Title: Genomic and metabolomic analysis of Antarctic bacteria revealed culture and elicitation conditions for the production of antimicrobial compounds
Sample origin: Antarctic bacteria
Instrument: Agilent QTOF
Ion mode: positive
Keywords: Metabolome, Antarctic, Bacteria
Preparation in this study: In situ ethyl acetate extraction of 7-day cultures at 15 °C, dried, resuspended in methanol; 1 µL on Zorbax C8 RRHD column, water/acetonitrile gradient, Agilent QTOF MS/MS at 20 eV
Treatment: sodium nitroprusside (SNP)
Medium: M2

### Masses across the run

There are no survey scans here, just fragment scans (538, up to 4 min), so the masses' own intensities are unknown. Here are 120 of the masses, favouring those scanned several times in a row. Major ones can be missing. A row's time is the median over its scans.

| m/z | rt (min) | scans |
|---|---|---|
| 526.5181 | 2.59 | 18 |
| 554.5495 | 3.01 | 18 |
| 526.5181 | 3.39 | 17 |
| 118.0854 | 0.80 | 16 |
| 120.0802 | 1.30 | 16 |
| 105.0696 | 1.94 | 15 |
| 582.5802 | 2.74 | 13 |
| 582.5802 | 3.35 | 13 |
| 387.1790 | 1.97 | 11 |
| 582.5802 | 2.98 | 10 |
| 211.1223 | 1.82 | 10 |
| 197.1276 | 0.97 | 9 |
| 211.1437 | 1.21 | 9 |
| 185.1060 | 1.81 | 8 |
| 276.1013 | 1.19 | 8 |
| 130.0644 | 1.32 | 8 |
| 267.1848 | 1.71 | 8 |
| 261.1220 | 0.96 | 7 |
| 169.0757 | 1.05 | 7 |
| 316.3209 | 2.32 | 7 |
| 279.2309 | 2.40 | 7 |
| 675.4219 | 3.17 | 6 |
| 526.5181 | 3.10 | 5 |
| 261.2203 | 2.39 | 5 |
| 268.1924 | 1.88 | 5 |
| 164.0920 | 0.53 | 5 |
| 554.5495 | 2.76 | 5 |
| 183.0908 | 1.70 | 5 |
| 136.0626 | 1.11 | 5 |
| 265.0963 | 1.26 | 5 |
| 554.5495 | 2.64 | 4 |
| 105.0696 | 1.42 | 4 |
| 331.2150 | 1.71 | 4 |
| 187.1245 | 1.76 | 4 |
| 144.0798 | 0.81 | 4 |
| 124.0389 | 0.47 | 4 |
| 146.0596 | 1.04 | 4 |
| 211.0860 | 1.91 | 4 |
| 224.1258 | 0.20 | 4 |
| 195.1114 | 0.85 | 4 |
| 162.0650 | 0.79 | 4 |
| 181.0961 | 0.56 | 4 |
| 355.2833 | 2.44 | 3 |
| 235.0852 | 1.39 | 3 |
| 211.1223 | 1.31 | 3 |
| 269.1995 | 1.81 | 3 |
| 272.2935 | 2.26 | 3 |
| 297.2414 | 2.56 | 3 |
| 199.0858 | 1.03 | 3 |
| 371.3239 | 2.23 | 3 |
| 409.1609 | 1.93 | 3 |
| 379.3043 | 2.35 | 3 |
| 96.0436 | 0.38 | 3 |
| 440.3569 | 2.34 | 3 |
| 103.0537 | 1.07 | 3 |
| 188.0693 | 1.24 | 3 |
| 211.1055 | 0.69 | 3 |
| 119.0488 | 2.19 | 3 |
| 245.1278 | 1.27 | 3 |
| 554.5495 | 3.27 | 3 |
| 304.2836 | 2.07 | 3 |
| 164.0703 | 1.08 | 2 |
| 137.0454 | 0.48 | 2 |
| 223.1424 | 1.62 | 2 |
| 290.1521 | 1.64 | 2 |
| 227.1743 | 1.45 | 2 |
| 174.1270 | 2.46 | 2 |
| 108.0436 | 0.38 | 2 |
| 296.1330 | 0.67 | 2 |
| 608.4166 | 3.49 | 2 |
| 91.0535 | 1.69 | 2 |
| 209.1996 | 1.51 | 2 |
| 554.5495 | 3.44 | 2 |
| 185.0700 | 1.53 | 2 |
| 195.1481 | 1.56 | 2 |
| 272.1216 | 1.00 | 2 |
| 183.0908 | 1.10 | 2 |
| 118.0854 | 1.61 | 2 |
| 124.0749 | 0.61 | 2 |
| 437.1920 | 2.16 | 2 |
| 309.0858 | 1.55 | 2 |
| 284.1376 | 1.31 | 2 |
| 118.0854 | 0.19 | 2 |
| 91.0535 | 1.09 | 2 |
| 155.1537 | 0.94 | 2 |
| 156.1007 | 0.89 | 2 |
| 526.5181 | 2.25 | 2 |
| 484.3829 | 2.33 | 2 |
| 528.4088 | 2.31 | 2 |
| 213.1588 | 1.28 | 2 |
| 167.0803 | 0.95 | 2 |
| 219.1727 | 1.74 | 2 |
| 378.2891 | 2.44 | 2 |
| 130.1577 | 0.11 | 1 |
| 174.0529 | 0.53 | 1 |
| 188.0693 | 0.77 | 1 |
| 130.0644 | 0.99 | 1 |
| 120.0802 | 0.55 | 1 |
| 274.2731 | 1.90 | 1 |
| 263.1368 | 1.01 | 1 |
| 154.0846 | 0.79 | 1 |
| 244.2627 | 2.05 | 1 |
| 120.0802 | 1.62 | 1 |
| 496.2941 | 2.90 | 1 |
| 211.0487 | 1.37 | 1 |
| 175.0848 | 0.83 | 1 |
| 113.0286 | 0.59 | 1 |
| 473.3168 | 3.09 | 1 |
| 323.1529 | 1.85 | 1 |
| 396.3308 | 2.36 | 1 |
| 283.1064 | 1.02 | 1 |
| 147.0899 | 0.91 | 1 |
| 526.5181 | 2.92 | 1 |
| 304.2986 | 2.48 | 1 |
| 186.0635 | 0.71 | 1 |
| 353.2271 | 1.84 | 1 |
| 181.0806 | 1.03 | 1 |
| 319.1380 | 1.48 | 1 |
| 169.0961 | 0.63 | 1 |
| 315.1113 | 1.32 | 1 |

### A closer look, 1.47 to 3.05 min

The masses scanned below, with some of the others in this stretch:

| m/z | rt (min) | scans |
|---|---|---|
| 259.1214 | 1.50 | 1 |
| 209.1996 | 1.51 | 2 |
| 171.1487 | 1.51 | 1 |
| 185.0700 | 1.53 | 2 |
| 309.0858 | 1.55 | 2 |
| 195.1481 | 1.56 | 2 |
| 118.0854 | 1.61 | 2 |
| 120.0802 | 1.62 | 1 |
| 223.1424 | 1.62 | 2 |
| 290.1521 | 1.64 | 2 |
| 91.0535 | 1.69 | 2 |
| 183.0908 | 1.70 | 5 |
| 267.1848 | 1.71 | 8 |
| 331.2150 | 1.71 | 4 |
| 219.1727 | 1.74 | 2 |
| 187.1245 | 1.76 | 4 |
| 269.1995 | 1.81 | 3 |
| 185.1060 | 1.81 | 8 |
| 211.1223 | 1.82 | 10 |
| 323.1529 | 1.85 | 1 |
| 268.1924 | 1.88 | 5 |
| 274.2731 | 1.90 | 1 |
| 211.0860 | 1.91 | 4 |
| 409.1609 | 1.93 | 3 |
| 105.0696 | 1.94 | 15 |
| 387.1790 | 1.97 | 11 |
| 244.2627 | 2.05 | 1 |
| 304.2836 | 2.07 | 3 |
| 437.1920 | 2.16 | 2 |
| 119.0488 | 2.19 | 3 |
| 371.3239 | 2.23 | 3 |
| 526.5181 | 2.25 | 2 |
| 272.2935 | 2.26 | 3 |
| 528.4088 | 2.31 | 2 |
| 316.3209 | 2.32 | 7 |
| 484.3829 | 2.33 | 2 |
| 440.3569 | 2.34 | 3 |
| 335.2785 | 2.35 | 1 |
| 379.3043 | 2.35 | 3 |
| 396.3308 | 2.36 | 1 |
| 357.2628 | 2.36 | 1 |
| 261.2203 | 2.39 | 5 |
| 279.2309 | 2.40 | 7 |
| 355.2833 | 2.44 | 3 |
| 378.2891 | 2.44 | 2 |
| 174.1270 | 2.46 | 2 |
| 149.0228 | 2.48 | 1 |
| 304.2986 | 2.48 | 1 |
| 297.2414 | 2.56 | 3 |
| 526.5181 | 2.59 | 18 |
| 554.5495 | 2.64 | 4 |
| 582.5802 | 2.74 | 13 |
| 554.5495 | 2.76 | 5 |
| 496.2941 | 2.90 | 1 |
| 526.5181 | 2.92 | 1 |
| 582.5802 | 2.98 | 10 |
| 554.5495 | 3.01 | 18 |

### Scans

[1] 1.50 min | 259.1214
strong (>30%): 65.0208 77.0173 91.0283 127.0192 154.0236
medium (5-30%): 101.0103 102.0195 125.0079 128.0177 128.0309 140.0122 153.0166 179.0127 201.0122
Ion formula C18H15N2+; adduct and structure open. A better scan would help confirm this. Much of the strong signal is not assigned to this ion.

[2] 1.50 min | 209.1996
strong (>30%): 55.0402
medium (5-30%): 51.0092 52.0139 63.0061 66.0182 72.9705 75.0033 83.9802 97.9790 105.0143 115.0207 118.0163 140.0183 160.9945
Ion formula probably C13H25N2+. A better scan would help confirm this. Much of the strong signal is not assigned to this ion.

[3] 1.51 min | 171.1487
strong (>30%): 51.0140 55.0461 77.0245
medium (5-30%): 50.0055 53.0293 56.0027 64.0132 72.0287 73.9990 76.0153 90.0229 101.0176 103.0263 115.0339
Ion formula probably C9H19N2O+. A better scan would help confirm this. Much of the strong signal is not assigned to this ion.

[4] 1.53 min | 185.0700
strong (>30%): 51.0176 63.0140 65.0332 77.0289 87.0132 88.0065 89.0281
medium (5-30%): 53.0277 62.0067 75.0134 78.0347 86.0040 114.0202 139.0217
Ion formula C11H9N2O+; adduct and structure open. A better scan would help confirm this. Much of the strong signal is not assigned to this ion.

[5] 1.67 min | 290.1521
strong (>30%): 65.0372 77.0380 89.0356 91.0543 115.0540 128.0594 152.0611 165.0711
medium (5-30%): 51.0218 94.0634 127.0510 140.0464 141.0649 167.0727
Tentatively Azacyclonol, OC(c1ccccc1)(c1ccccc1)C1CCNCC1 (C18H21NO, [M+Na]+).
Ranked candidates for C18H21NO [M+Na]+: Azacyclonol, OC(c1ccccc1)(c1ccccc1)C1CCNCC1: 61%; not listed: 39%
Assigned peaks: 77.0380 C6H5+; 91.0543 C7H7+; 115.0540 C9H7+; 140.0464 C8H7NNa+

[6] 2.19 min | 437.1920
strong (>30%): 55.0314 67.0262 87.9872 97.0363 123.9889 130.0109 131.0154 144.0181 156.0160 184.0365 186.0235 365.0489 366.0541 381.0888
Ion formula probably C24H30NaO6+. A better scan would help confirm this. Much of the strong signal is not assigned to this ion.

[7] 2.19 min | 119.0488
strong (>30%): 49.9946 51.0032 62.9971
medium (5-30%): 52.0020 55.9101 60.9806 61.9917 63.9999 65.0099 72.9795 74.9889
Ion formula probably C8H7O+. Much of the strong signal is not assigned to this ion.

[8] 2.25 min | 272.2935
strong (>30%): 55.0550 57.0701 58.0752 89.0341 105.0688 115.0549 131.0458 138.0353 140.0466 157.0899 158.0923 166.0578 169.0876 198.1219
Ion formula probably C17H38NO+. A better scan would help confirm this. Much of the strong signal is not assigned to this ion.

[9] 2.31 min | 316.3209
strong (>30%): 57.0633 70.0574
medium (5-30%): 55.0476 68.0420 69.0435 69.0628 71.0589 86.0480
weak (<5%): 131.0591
Ion formula probably C19H42NO2+. A better scan would help confirm this. Much of the strong signal is not assigned to this ion.

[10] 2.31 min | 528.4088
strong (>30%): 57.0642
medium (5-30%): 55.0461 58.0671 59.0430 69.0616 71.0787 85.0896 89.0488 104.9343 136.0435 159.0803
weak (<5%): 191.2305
Ion formula probably C26H58NO9+. A better scan would help confirm this. Much of the strong signal is not assigned to this ion.

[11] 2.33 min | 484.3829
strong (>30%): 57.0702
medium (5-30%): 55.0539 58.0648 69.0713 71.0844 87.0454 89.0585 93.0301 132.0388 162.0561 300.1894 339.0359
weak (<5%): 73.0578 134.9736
Ion C24H54NO8+, likely [M+NH4]+ of C24H50O8; structure open. Class: Organooxygen compounds.
Ranked candidates for C24H50O8 [M+NH4]+: CCCCCCCCCCOCCOCCOCCOCCOCCOCCOCCO: 50%; CC(C)CCCCCCCOCCOCCOCCOCCOCCOCCOCCO: 5%; CCCCCCCCOCCOCCOCCOCCOCCOCCOCCOCC: 4%; not listed: 41%
Assigned peaks: 55.0539 C4H7+; 57.0702 C4H9+; 69.0713 C5H9+; 71.0844 C5H11+; 89.0585 C4H9O2+

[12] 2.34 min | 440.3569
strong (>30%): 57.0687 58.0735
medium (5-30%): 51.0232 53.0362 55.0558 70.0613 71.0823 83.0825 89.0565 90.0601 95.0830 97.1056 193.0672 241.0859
[M+NH4]+ of C22H46O7; probably CCCCCCCCCCOCCOCCOCCOCCOCCOCCO or a near isomer.
Assigned peaks: 51.0232 C4H3+; 57.0687 C4H9+

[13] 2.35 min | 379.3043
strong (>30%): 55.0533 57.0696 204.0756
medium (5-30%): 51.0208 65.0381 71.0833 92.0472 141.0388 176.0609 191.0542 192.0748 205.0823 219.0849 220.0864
Ion formula probably C20H43O6+. This ion alone may not settle the call.
Assigned peaks: 55.0533 C4H7+; 57.0696 C4H9+; 65.0381 C5H5+; 141.0388 C3H9O6+

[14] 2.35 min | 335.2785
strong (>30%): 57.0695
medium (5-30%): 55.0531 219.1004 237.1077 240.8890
Ion formula probably C18H39O5+.
Ranked candidates for C18H38O5 [M+H]+: 2-[2-[2-(2-decoxyethoxy)ethoxy]ethoxy]ethanol, CCCCCCCCCCOCCOCCOCCOCCO: 14%; not listed: 86%
Assigned peaks: 55.0531 C4H7+; 57.0695 C4H9+

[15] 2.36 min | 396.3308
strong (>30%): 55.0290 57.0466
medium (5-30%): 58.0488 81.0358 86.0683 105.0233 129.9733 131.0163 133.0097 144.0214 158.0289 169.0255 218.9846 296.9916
Ion formula probably C20H46NO6+. A better scan would help confirm this. Much of the strong signal is not assigned to this ion.

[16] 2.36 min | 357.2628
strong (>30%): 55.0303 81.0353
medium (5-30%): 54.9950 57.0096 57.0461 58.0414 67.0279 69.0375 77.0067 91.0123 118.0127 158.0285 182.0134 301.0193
Ion formula probably C20H37O5+. A better scan would help confirm this. Much of the strong signal is not assigned to this ion.

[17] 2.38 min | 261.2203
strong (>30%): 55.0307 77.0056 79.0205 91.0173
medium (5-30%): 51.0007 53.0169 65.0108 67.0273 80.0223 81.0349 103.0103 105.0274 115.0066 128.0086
Ion formula probably C18H29O+. This ion alone may not settle the call. Much of the strong signal is not assigned to this ion.

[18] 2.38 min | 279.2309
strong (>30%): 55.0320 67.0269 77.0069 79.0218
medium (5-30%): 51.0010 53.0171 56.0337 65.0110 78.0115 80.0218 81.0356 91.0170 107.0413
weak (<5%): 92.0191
Ion formula probably C18H31O2+. A better scan would help confirm this. Much of the strong signal is not assigned to this ion.

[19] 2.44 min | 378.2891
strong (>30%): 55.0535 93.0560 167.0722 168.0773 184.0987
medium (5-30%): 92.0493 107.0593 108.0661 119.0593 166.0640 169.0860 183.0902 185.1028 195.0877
Low-mass fragments fit 92.0493 C6H6N+, 55.0535 C4H7+.

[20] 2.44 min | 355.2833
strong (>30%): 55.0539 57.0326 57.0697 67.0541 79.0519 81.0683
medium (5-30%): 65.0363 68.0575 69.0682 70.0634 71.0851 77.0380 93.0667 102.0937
Low-mass fragments fit 71.0851 C5H11+, 70.0634 C4H8N+, 69.0682 C5H9+, 67.0541 C5H7+, 57.0697 C4H9+, 57.0326 C3H5O+, 55.0539 C4H7+.

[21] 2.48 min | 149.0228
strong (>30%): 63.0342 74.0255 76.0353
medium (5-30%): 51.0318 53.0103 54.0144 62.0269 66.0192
Ion formula probably C8H5O3+. Much of the strong signal is not assigned to this ion.

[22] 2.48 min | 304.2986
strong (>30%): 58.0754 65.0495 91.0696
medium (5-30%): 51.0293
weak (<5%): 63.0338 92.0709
Ion formula C21H38N+; adduct and structure open. Much of the strong signal is not assigned to this ion.

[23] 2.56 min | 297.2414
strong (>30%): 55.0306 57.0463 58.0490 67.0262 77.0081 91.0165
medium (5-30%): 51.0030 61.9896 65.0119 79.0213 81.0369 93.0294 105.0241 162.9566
Ion formula C18H33O3+; adduct and structure open. A better scan would help confirm this. Much of the strong signal is not assigned to this ion.

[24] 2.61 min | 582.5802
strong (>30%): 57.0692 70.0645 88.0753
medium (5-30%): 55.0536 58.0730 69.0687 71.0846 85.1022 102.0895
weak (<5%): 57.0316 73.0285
Candidate ion formulas, none certain: C37H76NO3+ 0.81. If right, neutral C37H75NO3, [M+H]+. If C37H76NO3+: peaks explained: 102.0895 C5H12NO+, 88.0753 C4H10NO+, 85.1022 C6H13+, 73.0285 C3H5O2+, 71.0846 C5H11+, 70.0645 C4H8N+, 69.0687 C5H9+, 57.0692 C4H9+, 55.0536 C4H7+.

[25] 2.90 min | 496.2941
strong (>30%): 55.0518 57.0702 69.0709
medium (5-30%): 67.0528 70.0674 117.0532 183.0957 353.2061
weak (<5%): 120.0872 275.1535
Ion formula probably C28H44NNaO3P+. This ion alone may not settle the call.
Assigned peaks: 57.0702 C4H9+; 69.0709 C5H9+

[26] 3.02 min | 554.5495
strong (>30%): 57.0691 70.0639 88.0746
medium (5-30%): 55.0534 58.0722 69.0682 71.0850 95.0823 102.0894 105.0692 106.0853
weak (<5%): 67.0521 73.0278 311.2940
Ion formula probably C35H72NO3+.
Assigned peaks: 55.0534 C4H7+; 57.0691 C4H9+; 69.0682 C5H9+; 71.0850 C5H11+; 73.0278 C3H5O2+; 105.0692 C8H9+; 311.2940 C20H39O2+

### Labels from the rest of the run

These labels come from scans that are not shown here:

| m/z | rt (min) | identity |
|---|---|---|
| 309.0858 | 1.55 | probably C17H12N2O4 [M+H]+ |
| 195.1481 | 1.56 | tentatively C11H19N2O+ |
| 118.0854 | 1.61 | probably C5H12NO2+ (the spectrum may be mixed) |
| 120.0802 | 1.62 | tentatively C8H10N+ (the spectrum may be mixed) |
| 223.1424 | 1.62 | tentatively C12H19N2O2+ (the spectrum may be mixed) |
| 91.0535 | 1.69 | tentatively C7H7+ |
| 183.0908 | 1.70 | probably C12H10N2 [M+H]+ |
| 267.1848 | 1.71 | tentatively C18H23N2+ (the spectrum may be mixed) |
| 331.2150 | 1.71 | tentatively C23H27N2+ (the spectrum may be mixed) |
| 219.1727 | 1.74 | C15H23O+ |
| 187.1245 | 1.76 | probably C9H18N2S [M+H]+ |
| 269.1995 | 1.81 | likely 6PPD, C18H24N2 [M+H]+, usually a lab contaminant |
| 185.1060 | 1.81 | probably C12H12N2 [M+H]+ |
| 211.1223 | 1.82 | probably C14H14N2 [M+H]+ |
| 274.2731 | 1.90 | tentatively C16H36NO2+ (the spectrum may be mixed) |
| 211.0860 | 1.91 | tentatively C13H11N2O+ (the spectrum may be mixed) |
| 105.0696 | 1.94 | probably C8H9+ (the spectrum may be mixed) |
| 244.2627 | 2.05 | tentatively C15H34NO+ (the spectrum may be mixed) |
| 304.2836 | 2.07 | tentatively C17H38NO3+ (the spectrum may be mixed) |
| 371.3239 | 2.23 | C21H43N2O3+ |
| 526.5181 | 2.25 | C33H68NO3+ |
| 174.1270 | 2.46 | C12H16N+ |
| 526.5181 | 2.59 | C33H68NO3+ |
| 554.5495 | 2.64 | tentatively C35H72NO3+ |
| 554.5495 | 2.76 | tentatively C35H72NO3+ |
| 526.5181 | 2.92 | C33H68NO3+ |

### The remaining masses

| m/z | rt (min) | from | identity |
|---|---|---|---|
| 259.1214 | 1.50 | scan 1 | probably C18H15N2+ (the spectrum may be mixed) |
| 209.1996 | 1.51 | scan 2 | tentatively C13H25N2+ (the spectrum may be mixed) |
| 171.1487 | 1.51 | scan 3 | tentatively C9H19N2O+ (the spectrum may be mixed) |
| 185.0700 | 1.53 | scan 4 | probably C11H9N2O+ (the spectrum may be mixed) |
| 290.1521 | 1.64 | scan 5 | tentatively Azacyclonol, C18H21NO [M+Na]+ |
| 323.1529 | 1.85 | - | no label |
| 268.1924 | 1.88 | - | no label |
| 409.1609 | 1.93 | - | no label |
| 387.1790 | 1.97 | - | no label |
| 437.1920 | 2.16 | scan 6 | tentatively C24H30NaO6+ (the spectrum may be mixed) |
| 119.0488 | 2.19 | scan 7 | tentatively C8H7O+ (the spectrum may be mixed) |
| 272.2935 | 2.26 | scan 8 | tentatively C17H38NO+ (the spectrum may be mixed) |
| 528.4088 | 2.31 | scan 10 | tentatively C26H58NO9+ (the spectrum may be mixed) |
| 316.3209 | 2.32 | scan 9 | tentatively C19H42NO2+ (the spectrum may be mixed) |
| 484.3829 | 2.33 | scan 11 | probably C24H50O8 [M+NH4]+ |
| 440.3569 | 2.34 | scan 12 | likely CCCCCCCCCCOCCOCCOCCOCCOCCOCCO or an isomer, C22H46O7 [M+NH4]+, usually a lab contaminant |
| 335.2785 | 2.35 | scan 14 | tentatively C18H39O5+ |
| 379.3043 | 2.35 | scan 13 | tentatively C20H43O6+ |
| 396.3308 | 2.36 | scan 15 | tentatively C20H46NO6+ (the spectrum may be mixed) |
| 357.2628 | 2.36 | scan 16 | tentatively C20H37O5+ (the spectrum may be mixed) |
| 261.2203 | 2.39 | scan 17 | tentatively C18H29O+ (the spectrum may be mixed) |
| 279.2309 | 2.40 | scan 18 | tentatively C18H31O2+ (the spectrum may be mixed) |
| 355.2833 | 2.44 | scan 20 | no label |
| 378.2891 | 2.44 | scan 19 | no label |
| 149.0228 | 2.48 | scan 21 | tentatively C8H5O3+ (the spectrum may be mixed) |
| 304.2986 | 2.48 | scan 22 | probably C21H38N+ (the spectrum may be mixed) |
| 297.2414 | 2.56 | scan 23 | probably C18H33O3+ (the spectrum may be mixed) |
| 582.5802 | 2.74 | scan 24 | no label |
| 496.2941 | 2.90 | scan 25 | tentatively C28H44NNaO3P+ |
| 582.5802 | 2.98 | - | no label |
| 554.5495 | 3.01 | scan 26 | tentatively C35H72NO3+ |